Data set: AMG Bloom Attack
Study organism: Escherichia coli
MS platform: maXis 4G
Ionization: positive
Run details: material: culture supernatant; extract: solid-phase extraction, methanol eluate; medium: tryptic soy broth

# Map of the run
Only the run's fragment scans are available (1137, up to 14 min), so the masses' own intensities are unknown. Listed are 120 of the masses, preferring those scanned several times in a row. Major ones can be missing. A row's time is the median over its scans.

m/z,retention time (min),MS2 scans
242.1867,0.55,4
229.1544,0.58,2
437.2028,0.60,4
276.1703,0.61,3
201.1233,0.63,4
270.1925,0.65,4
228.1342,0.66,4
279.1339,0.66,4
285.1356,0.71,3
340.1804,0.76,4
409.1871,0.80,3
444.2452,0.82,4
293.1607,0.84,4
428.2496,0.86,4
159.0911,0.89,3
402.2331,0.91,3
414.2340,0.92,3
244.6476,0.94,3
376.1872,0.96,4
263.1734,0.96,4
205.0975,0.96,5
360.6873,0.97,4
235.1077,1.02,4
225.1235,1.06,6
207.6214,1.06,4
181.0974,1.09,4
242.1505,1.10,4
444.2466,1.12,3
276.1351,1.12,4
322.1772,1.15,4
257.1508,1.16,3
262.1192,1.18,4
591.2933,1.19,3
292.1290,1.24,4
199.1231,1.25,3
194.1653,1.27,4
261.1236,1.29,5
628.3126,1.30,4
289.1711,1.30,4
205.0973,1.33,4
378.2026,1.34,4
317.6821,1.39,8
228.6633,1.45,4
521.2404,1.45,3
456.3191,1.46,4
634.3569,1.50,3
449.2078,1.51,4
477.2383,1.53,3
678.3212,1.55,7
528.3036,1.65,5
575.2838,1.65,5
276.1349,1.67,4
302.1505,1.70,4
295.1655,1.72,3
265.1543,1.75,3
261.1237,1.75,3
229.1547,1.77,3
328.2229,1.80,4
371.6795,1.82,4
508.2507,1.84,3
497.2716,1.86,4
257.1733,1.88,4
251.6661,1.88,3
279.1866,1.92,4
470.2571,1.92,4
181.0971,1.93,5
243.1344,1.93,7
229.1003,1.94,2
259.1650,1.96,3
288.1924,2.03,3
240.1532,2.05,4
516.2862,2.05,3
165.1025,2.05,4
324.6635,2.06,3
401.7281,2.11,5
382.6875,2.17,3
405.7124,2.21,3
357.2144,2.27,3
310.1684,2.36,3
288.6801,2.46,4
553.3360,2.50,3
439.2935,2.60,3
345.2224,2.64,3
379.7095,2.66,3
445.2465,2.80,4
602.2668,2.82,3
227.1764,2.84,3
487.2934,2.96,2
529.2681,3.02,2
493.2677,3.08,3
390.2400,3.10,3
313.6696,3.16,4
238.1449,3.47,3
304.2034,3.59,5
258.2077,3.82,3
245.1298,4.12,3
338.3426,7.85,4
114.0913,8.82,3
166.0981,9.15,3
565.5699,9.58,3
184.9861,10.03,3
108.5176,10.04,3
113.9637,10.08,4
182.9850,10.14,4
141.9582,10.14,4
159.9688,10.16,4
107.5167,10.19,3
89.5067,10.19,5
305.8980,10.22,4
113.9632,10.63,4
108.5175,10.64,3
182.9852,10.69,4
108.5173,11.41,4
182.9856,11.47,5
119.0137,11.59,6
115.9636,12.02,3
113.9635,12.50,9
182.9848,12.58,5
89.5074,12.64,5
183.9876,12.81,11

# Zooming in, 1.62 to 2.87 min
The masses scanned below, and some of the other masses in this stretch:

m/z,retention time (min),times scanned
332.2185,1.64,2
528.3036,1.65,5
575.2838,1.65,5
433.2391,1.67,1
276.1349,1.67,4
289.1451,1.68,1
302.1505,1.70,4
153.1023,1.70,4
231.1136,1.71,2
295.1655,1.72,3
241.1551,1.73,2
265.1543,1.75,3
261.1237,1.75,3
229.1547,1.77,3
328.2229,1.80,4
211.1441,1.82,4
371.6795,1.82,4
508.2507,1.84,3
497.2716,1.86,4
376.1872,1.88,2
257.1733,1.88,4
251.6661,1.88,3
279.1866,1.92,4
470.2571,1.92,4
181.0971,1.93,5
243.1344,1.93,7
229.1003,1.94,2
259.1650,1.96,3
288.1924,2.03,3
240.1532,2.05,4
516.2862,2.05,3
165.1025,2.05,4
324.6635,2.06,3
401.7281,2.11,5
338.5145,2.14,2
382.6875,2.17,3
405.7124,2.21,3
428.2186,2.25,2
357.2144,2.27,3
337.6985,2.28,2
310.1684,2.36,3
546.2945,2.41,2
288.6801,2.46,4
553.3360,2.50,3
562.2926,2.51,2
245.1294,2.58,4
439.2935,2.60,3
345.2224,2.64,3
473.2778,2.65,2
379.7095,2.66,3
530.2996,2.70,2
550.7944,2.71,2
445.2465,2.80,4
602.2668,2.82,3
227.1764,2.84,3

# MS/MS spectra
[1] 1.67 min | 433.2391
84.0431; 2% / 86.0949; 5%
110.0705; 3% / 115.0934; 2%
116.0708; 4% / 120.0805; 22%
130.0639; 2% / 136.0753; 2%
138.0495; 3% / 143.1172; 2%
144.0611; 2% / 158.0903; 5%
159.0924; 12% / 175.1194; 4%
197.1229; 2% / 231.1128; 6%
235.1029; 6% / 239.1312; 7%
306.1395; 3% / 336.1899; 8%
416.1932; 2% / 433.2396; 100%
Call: Tentative composition C20H34N4NaO5+. This ion alone may not settle the call.
Annotated peaks: m/z 86.0949 C5H12N+; m/z 110.0705 C5H8N3+; m/z 116.0708 C5H10NO2+; m/z 120.0805 C8H10N+; m/z 136.0753 C8H10NO+; m/z 143.1172 C7H15N2O+; m/z 158.0903 C4H13N3NaO2+; m/z 159.0924 C10H11N2+; m/z 197.1229 C5H17N4O4+; m/z 306.1395 C13H21N3NaO4+; m/z 433.2396 precursor

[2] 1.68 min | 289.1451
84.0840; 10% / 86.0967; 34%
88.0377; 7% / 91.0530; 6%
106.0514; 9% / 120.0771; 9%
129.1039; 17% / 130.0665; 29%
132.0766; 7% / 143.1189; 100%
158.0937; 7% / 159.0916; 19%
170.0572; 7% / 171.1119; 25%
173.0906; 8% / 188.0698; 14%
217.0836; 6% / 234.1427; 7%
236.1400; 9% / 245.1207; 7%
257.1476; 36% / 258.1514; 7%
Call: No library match. No formula scored well. Low-mass fragments fit 88.0377 C3H6NO2+, 86.0967 C5H12N+. Often a marker: 86.0967 (leucine or isoleucine immonium); isomers are possible.

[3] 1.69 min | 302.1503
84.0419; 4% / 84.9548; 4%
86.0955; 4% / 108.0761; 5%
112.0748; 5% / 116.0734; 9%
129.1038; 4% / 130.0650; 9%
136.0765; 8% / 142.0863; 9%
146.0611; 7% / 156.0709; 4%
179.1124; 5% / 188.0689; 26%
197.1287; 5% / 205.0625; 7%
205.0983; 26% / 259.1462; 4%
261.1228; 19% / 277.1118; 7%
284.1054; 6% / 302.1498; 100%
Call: Tentative composition C16H20N3O3+.
Annotated peaks: m/z 86.0955 C5H12N+; m/z 112.0748 C6H10NO+; m/z 129.1038 C6H13N2O+; m/z 130.0650 C9H8N+; m/z 136.0765 C8H10NO+; m/z 142.0863 C7H12NO2+; m/z 146.0611 C9H8NO+; m/z 188.0689 C11H10NO2+; m/z 197.1287 C10H17N2O2+; m/z 205.0983 C11H13N2O2+ (C5H7NO lost); m/z 259.1462 C15H19N2O2+ (HNCO lost); m/z 261.1228 C14H17N2O3+ (C2H3N lost); m/z 302.1498 precursor

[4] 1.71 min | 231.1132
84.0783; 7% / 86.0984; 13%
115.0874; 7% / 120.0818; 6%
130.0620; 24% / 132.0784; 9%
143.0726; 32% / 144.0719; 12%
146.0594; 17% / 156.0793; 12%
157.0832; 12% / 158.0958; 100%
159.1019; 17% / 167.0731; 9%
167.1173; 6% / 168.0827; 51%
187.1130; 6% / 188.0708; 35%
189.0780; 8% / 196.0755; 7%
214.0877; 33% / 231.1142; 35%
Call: [M+H]+ of C13H14N2O2, probably Tetrahydroharman-3-carboxylic acid, CC1NC(C(=O)O)Cc2c1[nH]c1ccccc21. Likely class: Harmala alkaloids.
Candidates for C13H14N2O2 [M+H]+, with the chance of each: Tetrahydroharman-3-carboxylic acid, CC1NC(C(=O)O)Cc2c1[nH]c1ccccc21: 81%; something else: 19%
Annotated peaks: m/z 115.0874 C5H11N2O+; m/z 120.0818 C8H10N+; m/z 146.0594 C9H8NO+ (C4H7NO lost); m/z 156.0793 C11H10N+ (C2H5NO2 lost); m/z 158.0958 C11H12N+ (C2H3NO2 lost); m/z 188.0708 C11H10NO2+ (C2H5N lost); m/z 196.0755 C13H10NO+ (H2O + NH3 lost); m/z 214.0877 C13H12NO2+ (NH3 lost); m/z 231.1142 precursor

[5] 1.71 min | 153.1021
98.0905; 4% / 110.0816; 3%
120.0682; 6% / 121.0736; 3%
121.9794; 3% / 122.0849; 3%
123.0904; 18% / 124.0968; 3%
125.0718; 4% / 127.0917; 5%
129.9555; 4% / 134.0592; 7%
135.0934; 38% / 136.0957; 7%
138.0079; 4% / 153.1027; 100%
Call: Ion formula C8H13N2O+; adduct and structure open. A better scan would help confirm this.

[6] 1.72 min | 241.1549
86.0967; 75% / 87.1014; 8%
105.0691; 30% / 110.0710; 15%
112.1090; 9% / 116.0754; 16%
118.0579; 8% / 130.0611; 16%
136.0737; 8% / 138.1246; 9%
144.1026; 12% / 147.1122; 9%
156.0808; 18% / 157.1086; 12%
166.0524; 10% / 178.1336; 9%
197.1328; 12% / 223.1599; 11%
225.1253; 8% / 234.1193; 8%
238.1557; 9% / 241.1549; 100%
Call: Ion formula C12H21N2O3+; adduct and structure open. A better scan would help confirm this.
Annotated peaks: m/z 86.0967 C5H12N+; m/z 105.0691 C8H9+; m/z 144.1026 C7H14NO2+ (C5H7NO lost); m/z 147.1122 C6H15N2O2+ (C6H6O lost); m/z 156.0808 C11H10N+; m/z 225.1253 C11H17N2O3+ (CH4 lost); m/z 241.1549 precursor

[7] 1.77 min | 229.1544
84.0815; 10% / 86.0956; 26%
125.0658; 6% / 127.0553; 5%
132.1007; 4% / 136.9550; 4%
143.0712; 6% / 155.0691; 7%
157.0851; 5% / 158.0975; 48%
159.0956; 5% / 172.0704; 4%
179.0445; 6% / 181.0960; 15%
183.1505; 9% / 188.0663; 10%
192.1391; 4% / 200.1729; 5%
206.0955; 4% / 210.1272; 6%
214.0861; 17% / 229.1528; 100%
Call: C11H21N2O3+; most likely C11H20N2O3 as [M+H]+. No structure assigned. Likely class: Carboxylic acids and derivatives. A better scan would help confirm this.
Annotated peaks: m/z 84.0815 C5H10N+; m/z 86.0956 C5H12N+; m/z 132.1007 C6H14NO2+ (C5H7NO lost); m/z 143.0712 C7H11O3+ (C4H10N2 lost); m/z 155.0691 C8H11O3+ (C3H10N2 lost); m/z 157.0851 C8H13O3+ (C3H8N2 lost); m/z 158.0975 C11H12N+; m/z 181.0960 C9H13N2O2+; m/z 183.1505 C10H19N2O+ (CH2O2 lost); m/z 229.1528 precursor

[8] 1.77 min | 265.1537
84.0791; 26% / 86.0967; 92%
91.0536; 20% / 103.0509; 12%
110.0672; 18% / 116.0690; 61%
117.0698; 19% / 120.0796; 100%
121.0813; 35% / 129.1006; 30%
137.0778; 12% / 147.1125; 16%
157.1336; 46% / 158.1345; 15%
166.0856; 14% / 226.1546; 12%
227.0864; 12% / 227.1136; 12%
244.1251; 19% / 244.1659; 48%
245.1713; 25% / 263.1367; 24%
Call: Tentative composition C14H21N2O3+.
Annotated peaks: m/z 84.0791 C5H10N+; m/z 86.0967 C5H12N+; m/z 91.0536 C7H7+; m/z 103.0509 C3H7N2O2+; m/z 116.0690 C5H10NO2+; m/z 120.0796 C8H10N+; m/z 129.1006 C6H13N2O+; m/z 147.1125 C6H15N2O2+; m/z 157.1336 C8H17N2O+; m/z 166.0856 C9H12NO2+ (C5H9NO lost)

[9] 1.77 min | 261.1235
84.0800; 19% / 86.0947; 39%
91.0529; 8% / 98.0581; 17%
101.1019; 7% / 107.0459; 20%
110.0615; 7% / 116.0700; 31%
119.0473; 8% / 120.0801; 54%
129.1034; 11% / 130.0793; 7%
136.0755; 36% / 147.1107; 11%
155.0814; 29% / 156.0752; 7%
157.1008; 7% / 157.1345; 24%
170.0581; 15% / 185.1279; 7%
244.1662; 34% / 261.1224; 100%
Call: Likely cyclo(tyrosyl-prolyl), O=C1NC(Cc2ccc(O)cc2)C(=O)N2CCCC12 or a close isomer (C14H16N2O3, [M+H]+). Likely class: Carboxylic acids and derivatives.
Annotated peaks: m/z 84.0800 C5H10N+; m/z 86.0947 C5H12N+; m/z 91.0529 C7H7+; m/z 107.0459 C2H7N2O3+; m/z 110.0615 C6H8NO+; m/z 116.0700 C5H10NO2+; m/z 120.0801 C8H10N+; m/z 129.1034 C6H13N2O+; m/z 136.0755 C8H10NO+; m/z 155.0814 C7H11N2O2+; m/z 157.1008 C12H13+; m/z 170.0581 C11H8NO+ (C3H9NO2 lost); m/z 261.1224 precursor

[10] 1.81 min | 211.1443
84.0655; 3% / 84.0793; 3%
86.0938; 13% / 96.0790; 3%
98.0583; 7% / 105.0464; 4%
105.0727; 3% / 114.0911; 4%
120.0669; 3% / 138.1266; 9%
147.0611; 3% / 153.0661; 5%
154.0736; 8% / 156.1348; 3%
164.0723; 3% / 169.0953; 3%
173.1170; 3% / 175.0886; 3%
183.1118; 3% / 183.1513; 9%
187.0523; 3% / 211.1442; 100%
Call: Tentative composition C11H19N2O2+.

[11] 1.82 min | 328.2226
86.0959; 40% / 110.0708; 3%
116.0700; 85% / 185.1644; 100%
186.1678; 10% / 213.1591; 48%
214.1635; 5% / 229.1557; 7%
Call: C16H30N3O4+; most likely C16H29N3O4 as [M+H]+. No structure assigned. Likely class: Carboxylic acids and derivatives.
Candidates for C16H29N3O4 [M+H]+, with the chance of each: Val-Leu-Pro, CC(C)CC(NC(=O)C(N)C(C)C)C(=O)N1CCCC1C(=O)O: 29%; Val-Ile-Pro, CCC(C)C(NC(=O)C(N)C(C)C)C(=O)N1CCCC1C(=O)O: 14%; Ile-Val-Pro, CCC(C)C(N)C(=O)NC(C(=O)N1CCCC1C(=O)O)C(C)C: 6%; Leu-Val-Pro, CC(C)CC(N)C(=O)NC(C(=O)N1CCCC1C(=O)O)C(C)C: 5%; something else: 46%
Annotated peaks: m/z 86.0959 C5H12N+; m/z 116.0700 C5H10NO2+; m/z 185.1644 C10H21N2O+; m/z 213.1591 C11H21N2O2+; m/z 229.1557 C11H21N2O3+ (C5H9NO lost)

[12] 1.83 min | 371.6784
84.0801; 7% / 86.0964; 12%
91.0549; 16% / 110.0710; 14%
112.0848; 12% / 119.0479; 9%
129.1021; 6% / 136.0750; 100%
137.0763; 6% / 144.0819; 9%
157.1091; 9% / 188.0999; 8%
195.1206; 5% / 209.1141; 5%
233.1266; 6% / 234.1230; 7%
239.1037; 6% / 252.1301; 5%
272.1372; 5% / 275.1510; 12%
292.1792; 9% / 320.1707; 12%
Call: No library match. No formula scored well. Low-mass fragments fit 91.0549 C7H7+, 86.0964 C5H12N+, 84.0801 C5H10N+. Often a marker: 91.0549 (benzyl or tropylium); isomers are possible.

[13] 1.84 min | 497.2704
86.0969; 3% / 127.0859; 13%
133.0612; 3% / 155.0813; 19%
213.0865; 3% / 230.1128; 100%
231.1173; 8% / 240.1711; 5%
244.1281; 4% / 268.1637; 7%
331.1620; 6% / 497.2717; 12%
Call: Tentatively CCC(C)C(NC(=O)C1CCCN1C(=O)CN)C(=O)N1CCCC1C(=O)NC(CC(N)=O)C(=O)O or a related isomer (C22H36N6O7, [M+H]+). Likely class: Polypeptides.
Annotated peaks: m/z 127.0859 C6H11N2O+; m/z 155.0813 C7H11N2O2+; m/z 230.1128 C9H16N3O4+; m/z 240.1711 C12H22N3O2+; m/z 244.1281 C10H18N3O4+; m/z 497.2717 precursor

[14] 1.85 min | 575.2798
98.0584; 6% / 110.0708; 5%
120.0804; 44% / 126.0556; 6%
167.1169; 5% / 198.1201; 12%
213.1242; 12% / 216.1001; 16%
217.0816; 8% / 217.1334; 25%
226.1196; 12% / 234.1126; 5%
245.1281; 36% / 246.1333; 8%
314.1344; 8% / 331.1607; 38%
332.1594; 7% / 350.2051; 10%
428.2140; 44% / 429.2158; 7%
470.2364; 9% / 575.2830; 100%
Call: Likely NC(=O)CCC(NC(=O)C1CCCN1C(=O)C1CCCN1C(=O)C(N)Cc1ccccc1)C(=O)NC(CO)C(=O)O or a close isomer (C27H38N6O8, [M+H]+). Likely class: Polypeptides.
Annotated peaks: m/z 110.0708 C5H8N3+; m/z 120.0804 C8H10N+; m/z 126.0556 C6H8NO2+; m/z 167.1169 C9H15N2O+; m/z 213.1242 C10H17N2O3+; m/z 217.1334 C13H17N2O+; m/z 226.1196 C10H16N3O3+; m/z 234.1126 C13H16NO3+; m/z 245.1281 C14H17N2O2+; m/z 314.1344 C13H20N3O6+; m/z 331.1607 C13H23N4O6+; m/z 575.2830 precursor

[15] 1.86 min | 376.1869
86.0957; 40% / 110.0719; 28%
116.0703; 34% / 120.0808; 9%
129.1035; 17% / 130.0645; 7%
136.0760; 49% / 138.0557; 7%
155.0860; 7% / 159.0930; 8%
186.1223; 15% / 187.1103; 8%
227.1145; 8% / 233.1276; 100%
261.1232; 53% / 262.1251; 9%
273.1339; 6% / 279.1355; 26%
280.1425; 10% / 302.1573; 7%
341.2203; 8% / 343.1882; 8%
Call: Tentatively Pro-Tyr-Pro, O=C(NC(Cc1ccc(O)cc1)C(=O)N1CCCC1C(=O)O)C1CCCN1 or a related isomer (C19H25N3O5, [M+H]+).
Annotated peaks: m/z 86.0957 C5H12N+; m/z 110.0719 C5H8N3+; m/z 116.0703 C5H10NO2+; m/z 120.0808 C8H10N+; m/z 129.1035 C6H13N2O+; m/z 130.0645 C9H8N+; m/z 136.0760 C8H10NO+; m/z 138.0557 C7H8NO2+; m/z 155.0860 C12H11+; m/z 159.0930 C10H11N2+; m/z 186.1223 C8H16N3O2+; m/z 233.1276 C13H17N2O2+; m/z 261.1232 C14H17N2O3+; m/z 279.1355 C14H19N2O4+ (C5H7NO lost); m/z 280.1425 C17H18N3O+

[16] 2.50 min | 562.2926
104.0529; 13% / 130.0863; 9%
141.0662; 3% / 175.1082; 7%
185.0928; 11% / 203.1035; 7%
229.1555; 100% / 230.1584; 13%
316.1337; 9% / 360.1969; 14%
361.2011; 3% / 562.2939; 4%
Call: C24H44N5O8S+; most likely C24H43N5O8S as [M+H]+. No structure assigned.
Annotated peaks: m/z 104.0529 C4H10NS+; m/z 130.0863 C6H12NO2+; m/z 175.1082 C7H15N2O3+; m/z 185.0928 C8H13N2O3+; m/z 203.1035 C8H15N2O4+; m/z 229.1555 C11H21N2O3+; m/z 316.1337 C13H22N3O4S+; m/z 562.2939 precursor

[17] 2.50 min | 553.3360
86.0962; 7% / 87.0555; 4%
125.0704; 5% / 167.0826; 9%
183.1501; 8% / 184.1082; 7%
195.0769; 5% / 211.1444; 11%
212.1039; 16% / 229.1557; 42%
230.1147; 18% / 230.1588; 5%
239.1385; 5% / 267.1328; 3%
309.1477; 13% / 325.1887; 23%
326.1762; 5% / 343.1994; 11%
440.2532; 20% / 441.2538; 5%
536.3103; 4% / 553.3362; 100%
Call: C26H45N6O7+; most likely C26H44N6O7 as [M+H]+. No structure assigned.
Annotated peaks: m/z 86.0962 C5H12N+; m/z 87.0555 C3H7N2O+; m/z 125.0704 C6H9N2O+; m/z 167.0826 C8H11N2O2+; m/z 183.1501 C10H19N2O+; m/z 184.1082 C8H14N3O2+; m/z 195.0769 C9H11N2O3+; m/z 211.1444 C11H19N2O2+; m/z 212.1039 C9H14N3O3+; m/z 229.1557 C11H21N2O3+; m/z 239.1385 C12H19N2O3+; m/z 325.1887 C15H25N4O4+; m/z 536.3103 C26H42N5O7+ (NH3 lost); m/z 553.3362 precursor

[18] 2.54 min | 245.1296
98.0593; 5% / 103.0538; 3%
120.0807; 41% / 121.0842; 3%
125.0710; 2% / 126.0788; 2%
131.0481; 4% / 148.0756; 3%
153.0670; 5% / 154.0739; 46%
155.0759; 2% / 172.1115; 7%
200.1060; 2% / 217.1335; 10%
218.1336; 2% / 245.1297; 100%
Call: Ion formula C14H17N2O2+; adduct and structure open. Likely class: Carboxylic acids and derivatives.
Annotated peaks: m/z 98.0593 C5H8NO+; m/z 103.0538 C8H7+; m/z 120.0807 C8H10N+; m/z 125.0710 C6H9N2O+; m/z 131.0481 C9H7O+; m/z 148.0756 C9H10NO+ (C5H7NO lost); m/z 153.0670 C7H9N2O2+ (C7H8 lost); m/z 172.1115 C12H14N+ (C2H3NO2 lost); m/z 217.1335 C13H17N2O+ (CO lost); m/z 245.1297 precursor

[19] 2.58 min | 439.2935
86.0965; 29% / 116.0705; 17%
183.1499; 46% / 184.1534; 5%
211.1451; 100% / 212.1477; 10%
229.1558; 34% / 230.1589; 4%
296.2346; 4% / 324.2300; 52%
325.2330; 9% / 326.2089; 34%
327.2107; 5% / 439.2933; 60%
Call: C22H39N4O5+; most likely C22H38N4O5 as [M+H]+. No structure assigned. Likely class: Polypeptides.
Candidates for C22H38N4O5 [M+H]+, with the chance of each: CC(C)CC(N)C(=O)N1CCCC1C(=O)NC(CC(C)C)C(=O)N1CCCC1C(=O)O (in silico): 7%; CCC(C)C(N)C(=O)N1CCCC1C(=O)NC(CC(C)C)C(=O)N1CCCC1C(=O)O (in silico): 4%; CCC(C)C(NC(=O)C1CCCN1C(=O)C(N)CC(C)C)C(=O)N1CCCC1C(=O)O (in silico): 3%; something else: 86%
Annotated peaks: m/z 86.0965 C5H12N+; m/z 116.0705 C5H10NO2+; m/z 183.1499 C10H19N2O+; m/z 211.1451 C11H19N2O2+; m/z 229.1558 C11H21N2O3+; m/z 324.2300 C17H30N3O3+; m/z 439.2933 precursor

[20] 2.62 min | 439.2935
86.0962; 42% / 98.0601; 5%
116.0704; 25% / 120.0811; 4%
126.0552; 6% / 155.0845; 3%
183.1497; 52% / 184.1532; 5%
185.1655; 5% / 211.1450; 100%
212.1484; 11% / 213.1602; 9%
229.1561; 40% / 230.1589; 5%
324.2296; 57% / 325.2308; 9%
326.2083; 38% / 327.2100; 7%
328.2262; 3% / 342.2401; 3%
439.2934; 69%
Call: C22H39N4O5+; most likely C22H38N4O5 as [M+H]+. No structure assigned. Likely class: Polypeptides.
Candidates for C22H38N4O5 [M+H]+, with the chance of each: CC(C)CC(N)C(=O)N1CCCC1C(=O)NC(CC(C)C)C(=O)N1CCCC1C(=O)O (in silico): 7%; CCC(C)C(N)C(=O)N1CCCC1C(=O)NC(CC(C)C)C(=O)N1CCCC1C(=O)O (in silico): 4%; CCC(C)C(NC(=O)C1CCCN1C(=O)C(N)CC(C)C)C(=O)N1CCCC1C(=O)O (in silico): 3%; something else: 86%
Annotated peaks: m/z 86.0962 C5H12N+; m/z 98.0601 C5H8NO+; m/z 116.0704 C5H10NO2+; m/z 126.0552 C6H8NO2+; m/z 183.1497 C10H19N2O+; m/z 185.1655 C10H21N2O+; m/z 211.1450 C11H19N2O2+; m/z 213.1602 C11H21N2O2+; m/z 324.2296 C17H30N3O3+; m/z 439.2934 precursor

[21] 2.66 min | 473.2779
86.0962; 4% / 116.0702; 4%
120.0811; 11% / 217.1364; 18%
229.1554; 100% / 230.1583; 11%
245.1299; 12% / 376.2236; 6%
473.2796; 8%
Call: C25H37N4O5+; most likely C25H36N4O5 as [M+H]+. No structure assigned. Likely class: Polypeptides.
Candidates for C25H36N4O5 [M+H]+, with the chance of each: CCC(C)C(NC(=O)C1CCCN1C(=O)C(Cc1ccccc1)NC(=O)C1CCCN1)C(=O)O (in silico): 19%; CC(C)CC(NC(=O)C1CCCN1C(=O)C(Cc1ccccc1)NC(=O)C1CCCN1)C(=O)O (in silico): 3%; something else: 78%
Annotated peaks: m/z 86.0962 C5H12N+; m/z 120.0811 C8H10N+; m/z 229.1554 C11H21N2O3+; m/z 376.2236 C20H30N3O4+ (C5H7NO lost); m/z 473.2796 precursor

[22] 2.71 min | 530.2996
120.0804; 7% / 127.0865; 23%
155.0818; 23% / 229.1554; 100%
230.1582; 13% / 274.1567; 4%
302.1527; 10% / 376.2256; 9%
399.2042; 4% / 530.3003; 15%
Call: C27H40N5O6+; most likely C27H39N5O6 as [M+H]+. No structure assigned. Likely class: Polypeptides.
Candidates for C27H39N5O6 [M+H]+, with the chance of each: CCC(C)C(NC(=O)C1CCCN1C(=O)C(Cc1ccccc1)NC(=O)C1CCCN1C(=O)CN)C(=O)O: 49%; CC(C)CC(NC(=O)C1CCCN1C(=O)C(Cc1ccccc1)NC(=O)C1CCCN1C(=O)CN)C(=O)O: 21%; something else: 30%
Annotated peaks: m/z 120.0804 C8H10N+; m/z 127.0865 C6H11N2O+; m/z 155.0818 C7H11N2O2+; m/z 229.1554 C11H21N2O3+; m/z 302.1527 C16H20N3O3+; m/z 530.3003 precursor

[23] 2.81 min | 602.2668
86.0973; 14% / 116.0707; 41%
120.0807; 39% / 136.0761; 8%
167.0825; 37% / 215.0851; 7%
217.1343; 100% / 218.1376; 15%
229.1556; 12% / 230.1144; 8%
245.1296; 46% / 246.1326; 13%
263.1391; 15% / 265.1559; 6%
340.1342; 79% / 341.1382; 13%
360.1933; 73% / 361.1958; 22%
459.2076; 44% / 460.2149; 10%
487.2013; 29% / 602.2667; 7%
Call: C29H40N5O7S+; most likely C29H39N5O7S as [M+H]+. No structure assigned. Likely class: Polypeptides.
Candidates for C29H39N5O7S [M+H]+, with the chance of each: CSCCC(NC(=O)C1CCC(=O)N1)C(=O)N1CCCC1C(=O)NC(Cc1ccccc1)C(=O)N1CCCC1C(=O)O (in silico): 21%; something else: 79%
Annotated peaks: m/z 86.0973 C5H12N+; m/z 116.0707 C5H10NO2+; m/z 120.0807 C8H10N+; m/z 136.0761 C8H10NO+; m/z 167.0825 C8H11N2O2+; m/z 217.1343 C13H17N2O+; m/z 229.1556 C11H21N2O3+; m/z 230.1144 C9H16N3O4+; m/z 263.1391 C14H19N2O3+; m/z 602.2667 precursor

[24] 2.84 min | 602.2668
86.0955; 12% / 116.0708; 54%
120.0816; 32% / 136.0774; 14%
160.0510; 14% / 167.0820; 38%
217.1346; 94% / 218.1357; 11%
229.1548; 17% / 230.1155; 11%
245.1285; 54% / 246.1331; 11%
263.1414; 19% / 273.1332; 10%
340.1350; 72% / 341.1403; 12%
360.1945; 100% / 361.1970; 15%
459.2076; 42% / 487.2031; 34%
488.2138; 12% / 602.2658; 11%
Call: C29H40N5O7S+; most likely C29H39N5O7S as [M+H]+. No structure assigned. Likely class: Polypeptides.
Candidates for C29H39N5O7S [M+H]+, with the chance of each: CSCCC(NC(=O)C1CCC(=O)N1)C(=O)N1CCCC1C(=O)NC(Cc1ccccc1)C(=O)N1CCCC1C(=O)O (in silico): 21%; something else: 79%
Annotated peaks: m/z 86.0955 C5H12N+; m/z 116.0708 C5H10NO2+; m/z 120.0816 C8H10N+; m/z 160.0510 C8H6N3O+; m/z 167.0820 C8H11N2O2+; m/z 229.1548 C11H21N2O3+; m/z 245.1285 C14H17N2O2+; m/z 487.2031 C24H31N4O5S+; m/z 602.2658 precursor

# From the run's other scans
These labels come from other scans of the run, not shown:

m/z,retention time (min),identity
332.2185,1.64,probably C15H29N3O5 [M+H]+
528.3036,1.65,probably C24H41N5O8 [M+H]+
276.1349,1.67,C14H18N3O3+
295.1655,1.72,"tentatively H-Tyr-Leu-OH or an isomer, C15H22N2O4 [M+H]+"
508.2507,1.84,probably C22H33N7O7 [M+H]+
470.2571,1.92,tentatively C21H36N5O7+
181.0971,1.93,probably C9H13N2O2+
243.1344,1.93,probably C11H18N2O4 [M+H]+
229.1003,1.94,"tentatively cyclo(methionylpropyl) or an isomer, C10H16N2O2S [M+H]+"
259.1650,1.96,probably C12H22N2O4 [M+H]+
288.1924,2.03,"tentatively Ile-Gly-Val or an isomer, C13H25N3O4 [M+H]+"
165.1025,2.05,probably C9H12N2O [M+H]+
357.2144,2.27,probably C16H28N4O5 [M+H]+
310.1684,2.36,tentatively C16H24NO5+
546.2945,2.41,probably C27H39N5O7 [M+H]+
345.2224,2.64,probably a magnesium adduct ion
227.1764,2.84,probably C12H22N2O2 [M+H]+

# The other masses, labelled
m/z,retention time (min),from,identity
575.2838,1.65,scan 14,"likely NC(=O)CCC(NC(=O)C1CCCN1C(=O)C1CCCN1C(=O)C(N)Cc1ccccc1)C(=O)NC(CO)C(=O)O or an isomer, C27H38N6O8 [M+H]+"
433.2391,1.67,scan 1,tentatively C20H34N4NaO5+
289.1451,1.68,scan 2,unlabelled
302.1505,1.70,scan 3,tentatively C16H20N3O3+
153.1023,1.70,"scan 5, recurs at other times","probably C8H13N2O+ (perhaps background, or a peak's tail)"
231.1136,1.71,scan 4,"likely Tetrahydroharman-3-carboxylic acid, C13H14N2O2 [M+H]+"
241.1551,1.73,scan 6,probably C12H21N2O3+
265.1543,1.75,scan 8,tentatively C14H21N2O3+
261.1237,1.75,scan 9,"likely cyclo(tyrosyl-prolyl) or an isomer, C14H16N2O3 [M+H]+"
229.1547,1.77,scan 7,probably C11H20N2O3 [M+H]+
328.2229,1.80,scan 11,probably C16H29N3O4 [M+H]+
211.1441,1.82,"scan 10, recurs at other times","tentatively C11H19N2O2+ (perhaps background, or a peak's tail)"
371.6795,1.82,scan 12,unlabelled
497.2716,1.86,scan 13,"tentatively CCC(C)C(NC(=O)C1CCCN1C(=O)CN)C(=O)N1CCCC1C(=O)NC(CC(N)=O)C(=O)O or an isomer, C22H36N6O7 [M+H]+"
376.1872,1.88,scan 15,"tentatively Pro-Tyr-Pro or an isomer, C19H25N3O5 [M+H]+"
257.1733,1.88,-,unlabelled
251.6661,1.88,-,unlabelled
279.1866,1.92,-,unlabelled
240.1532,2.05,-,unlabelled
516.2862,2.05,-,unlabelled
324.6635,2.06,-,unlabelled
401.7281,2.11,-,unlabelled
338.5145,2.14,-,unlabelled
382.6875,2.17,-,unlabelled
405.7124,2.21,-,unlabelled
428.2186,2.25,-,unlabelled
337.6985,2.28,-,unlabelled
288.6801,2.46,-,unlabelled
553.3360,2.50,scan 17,probably C26H44N6O7 [M+H]+
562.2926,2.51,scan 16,probably C24H43N5O8S [M+H]+
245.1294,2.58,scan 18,C14H17N2O2+
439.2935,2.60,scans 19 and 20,probably C22H38N4O5 [M+H]+
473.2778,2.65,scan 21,probably C25H36N4O5 [M+H]+
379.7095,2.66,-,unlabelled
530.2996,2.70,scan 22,probably C27H39N5O6 [M+H]+
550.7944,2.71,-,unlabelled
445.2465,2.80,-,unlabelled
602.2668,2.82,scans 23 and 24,probably C29H39N5O7S [M+H]+